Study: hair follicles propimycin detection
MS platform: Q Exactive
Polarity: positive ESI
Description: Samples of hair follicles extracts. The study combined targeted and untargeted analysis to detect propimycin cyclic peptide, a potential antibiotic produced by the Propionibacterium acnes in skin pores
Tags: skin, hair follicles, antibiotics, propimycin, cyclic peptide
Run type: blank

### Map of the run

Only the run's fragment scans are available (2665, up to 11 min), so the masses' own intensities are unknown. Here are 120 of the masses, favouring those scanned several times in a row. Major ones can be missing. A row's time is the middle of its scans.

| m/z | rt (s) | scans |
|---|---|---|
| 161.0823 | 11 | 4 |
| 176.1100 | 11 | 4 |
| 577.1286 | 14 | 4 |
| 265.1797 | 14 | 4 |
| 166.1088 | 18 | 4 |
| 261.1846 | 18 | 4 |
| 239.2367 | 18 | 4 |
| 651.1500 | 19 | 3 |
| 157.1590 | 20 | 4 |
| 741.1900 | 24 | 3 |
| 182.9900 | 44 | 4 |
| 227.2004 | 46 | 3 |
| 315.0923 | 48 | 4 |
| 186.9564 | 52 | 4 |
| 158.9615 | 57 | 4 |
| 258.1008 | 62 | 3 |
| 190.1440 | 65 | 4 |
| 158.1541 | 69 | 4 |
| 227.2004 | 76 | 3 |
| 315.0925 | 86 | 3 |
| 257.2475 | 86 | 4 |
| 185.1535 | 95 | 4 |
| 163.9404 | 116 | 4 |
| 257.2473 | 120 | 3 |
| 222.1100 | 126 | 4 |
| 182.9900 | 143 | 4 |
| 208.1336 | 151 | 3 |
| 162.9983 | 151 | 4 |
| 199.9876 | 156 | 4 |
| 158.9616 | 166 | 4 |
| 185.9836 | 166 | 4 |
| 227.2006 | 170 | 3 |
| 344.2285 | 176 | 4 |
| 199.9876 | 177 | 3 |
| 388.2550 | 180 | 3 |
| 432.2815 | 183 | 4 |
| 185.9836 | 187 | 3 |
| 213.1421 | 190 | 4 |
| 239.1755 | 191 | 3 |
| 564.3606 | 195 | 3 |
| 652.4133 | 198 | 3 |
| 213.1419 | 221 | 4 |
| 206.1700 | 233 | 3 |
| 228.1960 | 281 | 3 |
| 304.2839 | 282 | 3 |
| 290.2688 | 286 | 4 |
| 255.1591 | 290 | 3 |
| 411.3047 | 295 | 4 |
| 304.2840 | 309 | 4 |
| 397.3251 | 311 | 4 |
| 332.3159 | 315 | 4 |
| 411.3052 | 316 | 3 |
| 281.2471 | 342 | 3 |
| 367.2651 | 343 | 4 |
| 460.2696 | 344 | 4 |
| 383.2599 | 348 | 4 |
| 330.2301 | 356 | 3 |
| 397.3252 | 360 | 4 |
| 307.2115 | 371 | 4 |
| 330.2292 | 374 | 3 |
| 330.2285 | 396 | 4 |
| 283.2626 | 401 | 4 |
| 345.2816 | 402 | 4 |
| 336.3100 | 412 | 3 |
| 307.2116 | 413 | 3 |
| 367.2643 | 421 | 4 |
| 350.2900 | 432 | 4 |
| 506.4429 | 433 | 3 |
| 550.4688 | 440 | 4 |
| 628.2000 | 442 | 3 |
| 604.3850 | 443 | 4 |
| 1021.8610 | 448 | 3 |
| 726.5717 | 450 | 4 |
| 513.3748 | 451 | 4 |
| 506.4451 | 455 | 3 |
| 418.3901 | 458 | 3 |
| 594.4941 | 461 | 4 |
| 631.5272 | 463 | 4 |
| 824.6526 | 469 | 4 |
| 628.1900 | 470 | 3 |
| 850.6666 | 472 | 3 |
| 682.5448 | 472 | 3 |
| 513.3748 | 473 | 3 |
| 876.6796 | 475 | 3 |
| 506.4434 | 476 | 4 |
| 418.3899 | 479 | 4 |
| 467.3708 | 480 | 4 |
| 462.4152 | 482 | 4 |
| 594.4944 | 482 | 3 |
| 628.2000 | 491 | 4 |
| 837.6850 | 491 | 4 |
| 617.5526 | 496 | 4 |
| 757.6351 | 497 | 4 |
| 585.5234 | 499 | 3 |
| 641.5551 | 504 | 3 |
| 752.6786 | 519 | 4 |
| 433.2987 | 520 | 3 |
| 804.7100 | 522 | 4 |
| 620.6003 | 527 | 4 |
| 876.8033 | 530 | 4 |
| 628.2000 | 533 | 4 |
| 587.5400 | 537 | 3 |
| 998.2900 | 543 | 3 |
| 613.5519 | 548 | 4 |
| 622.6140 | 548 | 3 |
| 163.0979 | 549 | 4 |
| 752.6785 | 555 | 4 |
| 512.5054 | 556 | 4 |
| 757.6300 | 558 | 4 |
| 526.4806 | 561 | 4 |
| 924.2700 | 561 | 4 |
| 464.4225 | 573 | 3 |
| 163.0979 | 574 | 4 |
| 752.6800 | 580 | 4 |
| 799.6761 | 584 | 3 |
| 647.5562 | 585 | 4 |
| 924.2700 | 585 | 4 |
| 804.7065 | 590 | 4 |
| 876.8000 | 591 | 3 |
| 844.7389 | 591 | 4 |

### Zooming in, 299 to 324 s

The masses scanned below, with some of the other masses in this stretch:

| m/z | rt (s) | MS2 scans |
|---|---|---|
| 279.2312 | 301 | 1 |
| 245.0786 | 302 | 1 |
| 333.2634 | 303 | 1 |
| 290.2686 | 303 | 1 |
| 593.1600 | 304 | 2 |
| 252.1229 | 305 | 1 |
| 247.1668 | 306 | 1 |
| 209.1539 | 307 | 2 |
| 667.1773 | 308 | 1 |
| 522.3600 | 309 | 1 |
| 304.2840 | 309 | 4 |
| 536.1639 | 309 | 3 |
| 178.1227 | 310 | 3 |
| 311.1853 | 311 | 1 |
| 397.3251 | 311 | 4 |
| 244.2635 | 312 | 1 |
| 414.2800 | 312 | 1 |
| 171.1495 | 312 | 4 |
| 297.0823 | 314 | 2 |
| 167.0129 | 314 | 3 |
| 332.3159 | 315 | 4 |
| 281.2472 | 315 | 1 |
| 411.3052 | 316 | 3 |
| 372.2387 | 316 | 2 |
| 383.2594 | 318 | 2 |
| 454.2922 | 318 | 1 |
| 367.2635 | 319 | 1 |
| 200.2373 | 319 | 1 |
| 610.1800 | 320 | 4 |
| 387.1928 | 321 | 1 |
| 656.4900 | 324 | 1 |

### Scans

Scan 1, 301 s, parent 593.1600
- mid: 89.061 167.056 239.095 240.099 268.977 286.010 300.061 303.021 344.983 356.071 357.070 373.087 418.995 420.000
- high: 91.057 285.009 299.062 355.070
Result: Reads as siloxane background ion. Confidence 0.95.

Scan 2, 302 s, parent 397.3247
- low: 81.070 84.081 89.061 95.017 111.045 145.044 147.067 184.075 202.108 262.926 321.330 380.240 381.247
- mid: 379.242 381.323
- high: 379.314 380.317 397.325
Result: Neutral losses: H2O to 379.314. Tentative formulas, best first: C26H41N2O+, score 0.32.

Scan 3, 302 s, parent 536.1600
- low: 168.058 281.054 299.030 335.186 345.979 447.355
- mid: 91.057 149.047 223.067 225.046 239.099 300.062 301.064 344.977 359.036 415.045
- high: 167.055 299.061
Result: Reads as siloxane background ion. Confidence 0.95.

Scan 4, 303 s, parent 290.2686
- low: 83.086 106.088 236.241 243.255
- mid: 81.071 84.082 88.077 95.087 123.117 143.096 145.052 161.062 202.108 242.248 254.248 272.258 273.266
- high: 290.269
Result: C16H36NO3+; most likely C16H35NO3 as [M+H]+. No structure assigned. Confidence 0.78.
Annotated peaks:
  81.071: C6H9+
  83.086: C6H11+
  84.082: C5H10N+
  88.077: C4H10NO+
  95.087: C7H11+
  106.088: C4H12NO2+
  123.117: C9H15+
  242.248: C15H32NO+
  254.248: C16H32NO+
  272.258: C16H34NO2+
  290.269: C16H36NO3+ (precursor)

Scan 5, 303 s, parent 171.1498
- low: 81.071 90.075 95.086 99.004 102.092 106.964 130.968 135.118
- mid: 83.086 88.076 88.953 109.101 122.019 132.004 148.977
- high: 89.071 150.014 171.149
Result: Ion formula probably C9H19N2O+. The call may need more than this one scan.

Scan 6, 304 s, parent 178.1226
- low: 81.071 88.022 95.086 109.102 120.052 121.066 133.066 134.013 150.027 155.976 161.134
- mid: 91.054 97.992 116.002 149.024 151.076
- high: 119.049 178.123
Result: The ion is C11H16NO+. This scan alone may not settle the call. Confidence 0.98.
Annotated peaks:
  91.054: C7H7+
  119.049: C8H7O+
  121.066: C8H9O+
  178.123: C11H16NO+ (precursor)

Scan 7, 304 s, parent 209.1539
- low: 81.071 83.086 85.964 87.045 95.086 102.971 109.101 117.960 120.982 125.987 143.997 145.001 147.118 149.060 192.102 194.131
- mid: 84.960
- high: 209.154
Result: The ion is C13H21O2+. This scan alone may not settle the call.

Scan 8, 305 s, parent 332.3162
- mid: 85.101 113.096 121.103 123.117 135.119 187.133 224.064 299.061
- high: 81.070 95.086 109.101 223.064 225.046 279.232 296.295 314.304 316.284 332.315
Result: Ion formula probably C19H42NO3+. May be an in-source fragment. Confidence 0.63.
Annotated peaks:
  81.070: C6H9+
  85.101: C6H13+
  95.086: C7H11+
  109.101: C8H13+
  113.096: C7H13O+
  121.103: C9H13+
  123.117: C9H15+
  135.119: C10H15+
  296.295: C19H38NO+
  314.304: C19H40NO2+
  316.284: C18H38NO3+
  332.315: C19H42NO3+ (precursor)

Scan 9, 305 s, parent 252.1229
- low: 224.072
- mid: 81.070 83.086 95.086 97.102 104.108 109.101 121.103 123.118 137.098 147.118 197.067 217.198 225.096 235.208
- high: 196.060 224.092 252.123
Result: C13H18NO4+; most likely C13H17NO4 as [M+H]+. No structure assigned. Confidence 0.89.
Annotated peaks:
  81.070: C6H9+
  83.086: C6H11+
  95.086: C7H11+
  97.102: C7H13+
  104.108: C5H14NO+
  109.101: C8H13+
  121.103: C9H13+
  123.118: C9H15+
  137.098: C9H13O+
  147.118: C11H15+
  196.060: C9H10NO4+
  224.092: C11H14NO4+
  252.123: C13H18NO4+ (precursor)
Ranked candidates for C13H17NO4 [M+H]+:
  CCOC(=O)c1cc(C(=O)OCC)c(C)nc1C (48%)
  diethyl 2-ethylpyridine-3,5-dicarboxylate, CCOC(=O)c1cnc(CC)c(C(=O)OCC)c1 (7%)
  none of these (45%)

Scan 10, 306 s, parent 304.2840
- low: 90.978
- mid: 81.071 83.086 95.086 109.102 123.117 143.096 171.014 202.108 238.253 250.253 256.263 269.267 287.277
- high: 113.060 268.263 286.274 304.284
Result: Tentatively N,N-bis(2-hydroxyethyl)tridecan-1-amine oxide, CCCCCCCCCCCCC[N+]([O-])(CCO)CCO or a related isomer (C17H37NO3, [M+H]+). This scan alone may not settle the call. Confidence 0.58.
Annotated peaks:
  81.071: C6H9+
  83.086: C6H11+
  95.086: C7H11+
  109.102: C8H13+
  113.060: C6H9O2+
  123.117: C9H15+
  238.253: C16H32N+
  250.253: C17H32N+
  256.263: C16H34NO+
  268.263: C17H34NO+
  286.274: C17H36NO2+
  304.284: C17H38NO3+ (precursor)

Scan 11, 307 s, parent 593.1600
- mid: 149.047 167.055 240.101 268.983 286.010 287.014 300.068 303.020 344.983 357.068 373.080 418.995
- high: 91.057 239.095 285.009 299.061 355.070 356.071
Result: Reads as siloxane background ion. Confidence 0.95.

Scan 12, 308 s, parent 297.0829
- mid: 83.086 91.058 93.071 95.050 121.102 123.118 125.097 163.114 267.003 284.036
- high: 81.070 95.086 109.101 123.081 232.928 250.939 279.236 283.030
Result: Small ions: 125.097 C8H13O+, 123.118 C9H15+, 121.102 C9H13+, 93.071 C7H9+, 83.086 C6H11+.

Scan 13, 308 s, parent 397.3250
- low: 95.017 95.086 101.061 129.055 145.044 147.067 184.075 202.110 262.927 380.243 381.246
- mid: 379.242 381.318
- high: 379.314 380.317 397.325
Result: Neutral losses: H2O to 379.314. Tentative formulas, best first: C26H41N2O+, score 0.20.

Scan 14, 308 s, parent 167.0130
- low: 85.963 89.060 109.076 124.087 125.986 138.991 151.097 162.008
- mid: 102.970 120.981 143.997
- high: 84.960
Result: Reads as inorganic or metal-containing ion. Confidence 0.80.

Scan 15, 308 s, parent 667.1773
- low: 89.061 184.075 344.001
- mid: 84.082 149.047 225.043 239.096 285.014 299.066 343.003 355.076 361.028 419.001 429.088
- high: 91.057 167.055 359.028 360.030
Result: Reads as siloxane background ion. Confidence 0.95.

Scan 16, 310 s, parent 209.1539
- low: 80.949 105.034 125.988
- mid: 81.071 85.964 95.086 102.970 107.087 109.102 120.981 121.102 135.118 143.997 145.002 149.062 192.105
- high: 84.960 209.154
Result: Ion formula probably C13H21O2+. The call may need more than this one scan. Some main peaks are unassigned, so the spectrum may be mixed.

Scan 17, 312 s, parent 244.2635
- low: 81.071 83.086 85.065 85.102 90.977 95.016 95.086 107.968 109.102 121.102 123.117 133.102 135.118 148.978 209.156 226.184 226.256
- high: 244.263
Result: Ion formula probably C15H34NO+. This scan alone may not settle the call.

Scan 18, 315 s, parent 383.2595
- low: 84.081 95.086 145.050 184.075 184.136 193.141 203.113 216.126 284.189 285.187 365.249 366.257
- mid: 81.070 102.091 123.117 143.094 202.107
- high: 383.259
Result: Neutral losses: H2O to 365.249. Small ions: 95.086 C7H11+, 84.081 C5H10N+. Commonly read as 84.081 (lysine or pipecolate immonium), though other structures fit.

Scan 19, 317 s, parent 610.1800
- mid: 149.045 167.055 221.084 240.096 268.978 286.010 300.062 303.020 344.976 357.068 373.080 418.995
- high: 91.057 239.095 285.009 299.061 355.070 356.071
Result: Reads as siloxane background ion. Confidence 0.95.

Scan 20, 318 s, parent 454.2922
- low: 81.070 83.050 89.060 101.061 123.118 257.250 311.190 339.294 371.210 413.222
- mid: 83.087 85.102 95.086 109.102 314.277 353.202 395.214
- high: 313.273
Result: Lipid: LPE 16:0 (C21H44NO7P, [M+H]+).
Annotated peaks:
  83.087: C6H11+
  85.102: C6H13+
  95.086: C7H11+
  109.102: C8H13+
  313.273: C19H37O3+

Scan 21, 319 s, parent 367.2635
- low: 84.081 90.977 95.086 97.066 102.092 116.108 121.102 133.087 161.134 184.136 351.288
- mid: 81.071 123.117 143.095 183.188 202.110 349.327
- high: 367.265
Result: Small ions: 121.102 C9H13+, 84.081 C5H10N+, 81.071 C6H9+. Commonly read as 84.081 (lysine or pipecolate immonium), though other structures fit.

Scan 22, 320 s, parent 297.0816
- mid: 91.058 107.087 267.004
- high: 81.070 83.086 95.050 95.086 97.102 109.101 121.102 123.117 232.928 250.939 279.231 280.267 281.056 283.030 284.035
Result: Small ions: 121.102 C9H13+, 107.087 C8H11+, 97.102 C7H13+, 83.086 C6H11+.

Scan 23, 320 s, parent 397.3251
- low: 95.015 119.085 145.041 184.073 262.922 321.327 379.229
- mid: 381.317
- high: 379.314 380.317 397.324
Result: Neutral losses: H2O to 379.314. Tentative formulas, best first: C26H41N2O+, score 0.61. If right, neutral C26H40N2O, [M+H]+.

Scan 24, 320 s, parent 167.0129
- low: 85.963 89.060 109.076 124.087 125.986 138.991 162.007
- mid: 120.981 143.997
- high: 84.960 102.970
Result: Reads as inorganic or metal-containing ion. Confidence 0.80.

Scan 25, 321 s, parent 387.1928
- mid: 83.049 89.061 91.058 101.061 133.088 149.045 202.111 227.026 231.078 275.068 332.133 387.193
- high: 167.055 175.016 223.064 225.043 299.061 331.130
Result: Ion formula probably C21H27N2O5+. Confidence 0.57.
Annotated peaks:
  83.049: C5H7O+
  101.061: C5H9O2+
  149.045: C5H9O5+
  231.078: C12H11N2O3+
  275.068: C13H11N2O5+
  331.130: C17H19N2O5+
  387.193: C21H27N2O5+ (precursor)

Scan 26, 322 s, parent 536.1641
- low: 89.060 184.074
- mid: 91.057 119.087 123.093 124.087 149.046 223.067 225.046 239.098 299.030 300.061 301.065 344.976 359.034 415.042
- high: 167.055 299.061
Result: Reads as siloxane background ion. Confidence 0.95.

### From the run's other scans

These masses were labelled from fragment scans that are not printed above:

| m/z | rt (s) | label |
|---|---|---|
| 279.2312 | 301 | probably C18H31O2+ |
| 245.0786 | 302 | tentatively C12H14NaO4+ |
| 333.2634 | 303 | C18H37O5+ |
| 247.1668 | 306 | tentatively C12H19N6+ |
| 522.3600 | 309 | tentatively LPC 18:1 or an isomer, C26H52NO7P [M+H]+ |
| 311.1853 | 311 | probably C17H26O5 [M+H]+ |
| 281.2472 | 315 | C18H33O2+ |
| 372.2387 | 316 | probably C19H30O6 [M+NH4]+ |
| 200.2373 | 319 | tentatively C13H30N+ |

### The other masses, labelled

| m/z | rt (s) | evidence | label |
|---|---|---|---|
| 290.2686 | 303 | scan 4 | probably C16H35NO3 [M+H]+ |
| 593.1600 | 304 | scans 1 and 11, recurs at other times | probably a siloxane background ion (perhaps background, or a peak's tail) |
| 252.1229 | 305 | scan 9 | probably C13H17NO4 [M+H]+ |
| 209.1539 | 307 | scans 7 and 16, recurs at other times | probably C13H21O2+ (perhaps background, or a peak's tail) |
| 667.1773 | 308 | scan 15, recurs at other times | probably a siloxane background ion (perhaps background, or a peak's tail) |
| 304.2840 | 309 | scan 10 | tentatively N,N-bis(2-hydroxyethyl)tridecan-1-amine oxide or an isomer, C17H37NO3 [M+H]+, usually a lab contaminant |
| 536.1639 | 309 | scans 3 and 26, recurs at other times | probably a siloxane background ion (perhaps background, or a peak's tail) |
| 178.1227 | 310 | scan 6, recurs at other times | probably C11H16NO+ (perhaps background, or a peak's tail) |
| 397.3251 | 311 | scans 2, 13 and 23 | unassigned |
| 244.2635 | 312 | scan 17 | tentatively C15H34NO+ |
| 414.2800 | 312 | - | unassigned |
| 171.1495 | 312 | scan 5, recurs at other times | tentatively C9H19N2O+ (perhaps background, or a peak's tail) |
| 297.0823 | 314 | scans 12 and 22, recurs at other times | unassigned (perhaps background, or a peak's tail) |
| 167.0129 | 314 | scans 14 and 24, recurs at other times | probably an inorganic or metal-containing ion (perhaps background, or a peak's tail) |
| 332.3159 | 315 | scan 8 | tentatively C19H42NO3+ |
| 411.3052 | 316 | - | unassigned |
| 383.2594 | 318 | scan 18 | unassigned |
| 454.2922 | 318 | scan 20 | LPE 16:0, C21H44NO7P [M+H]+ |
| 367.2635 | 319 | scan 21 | unassigned |
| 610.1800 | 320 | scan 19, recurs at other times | probably a siloxane background ion (perhaps background, or a peak's tail) |
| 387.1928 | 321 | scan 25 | tentatively C21H27N2O5+ |
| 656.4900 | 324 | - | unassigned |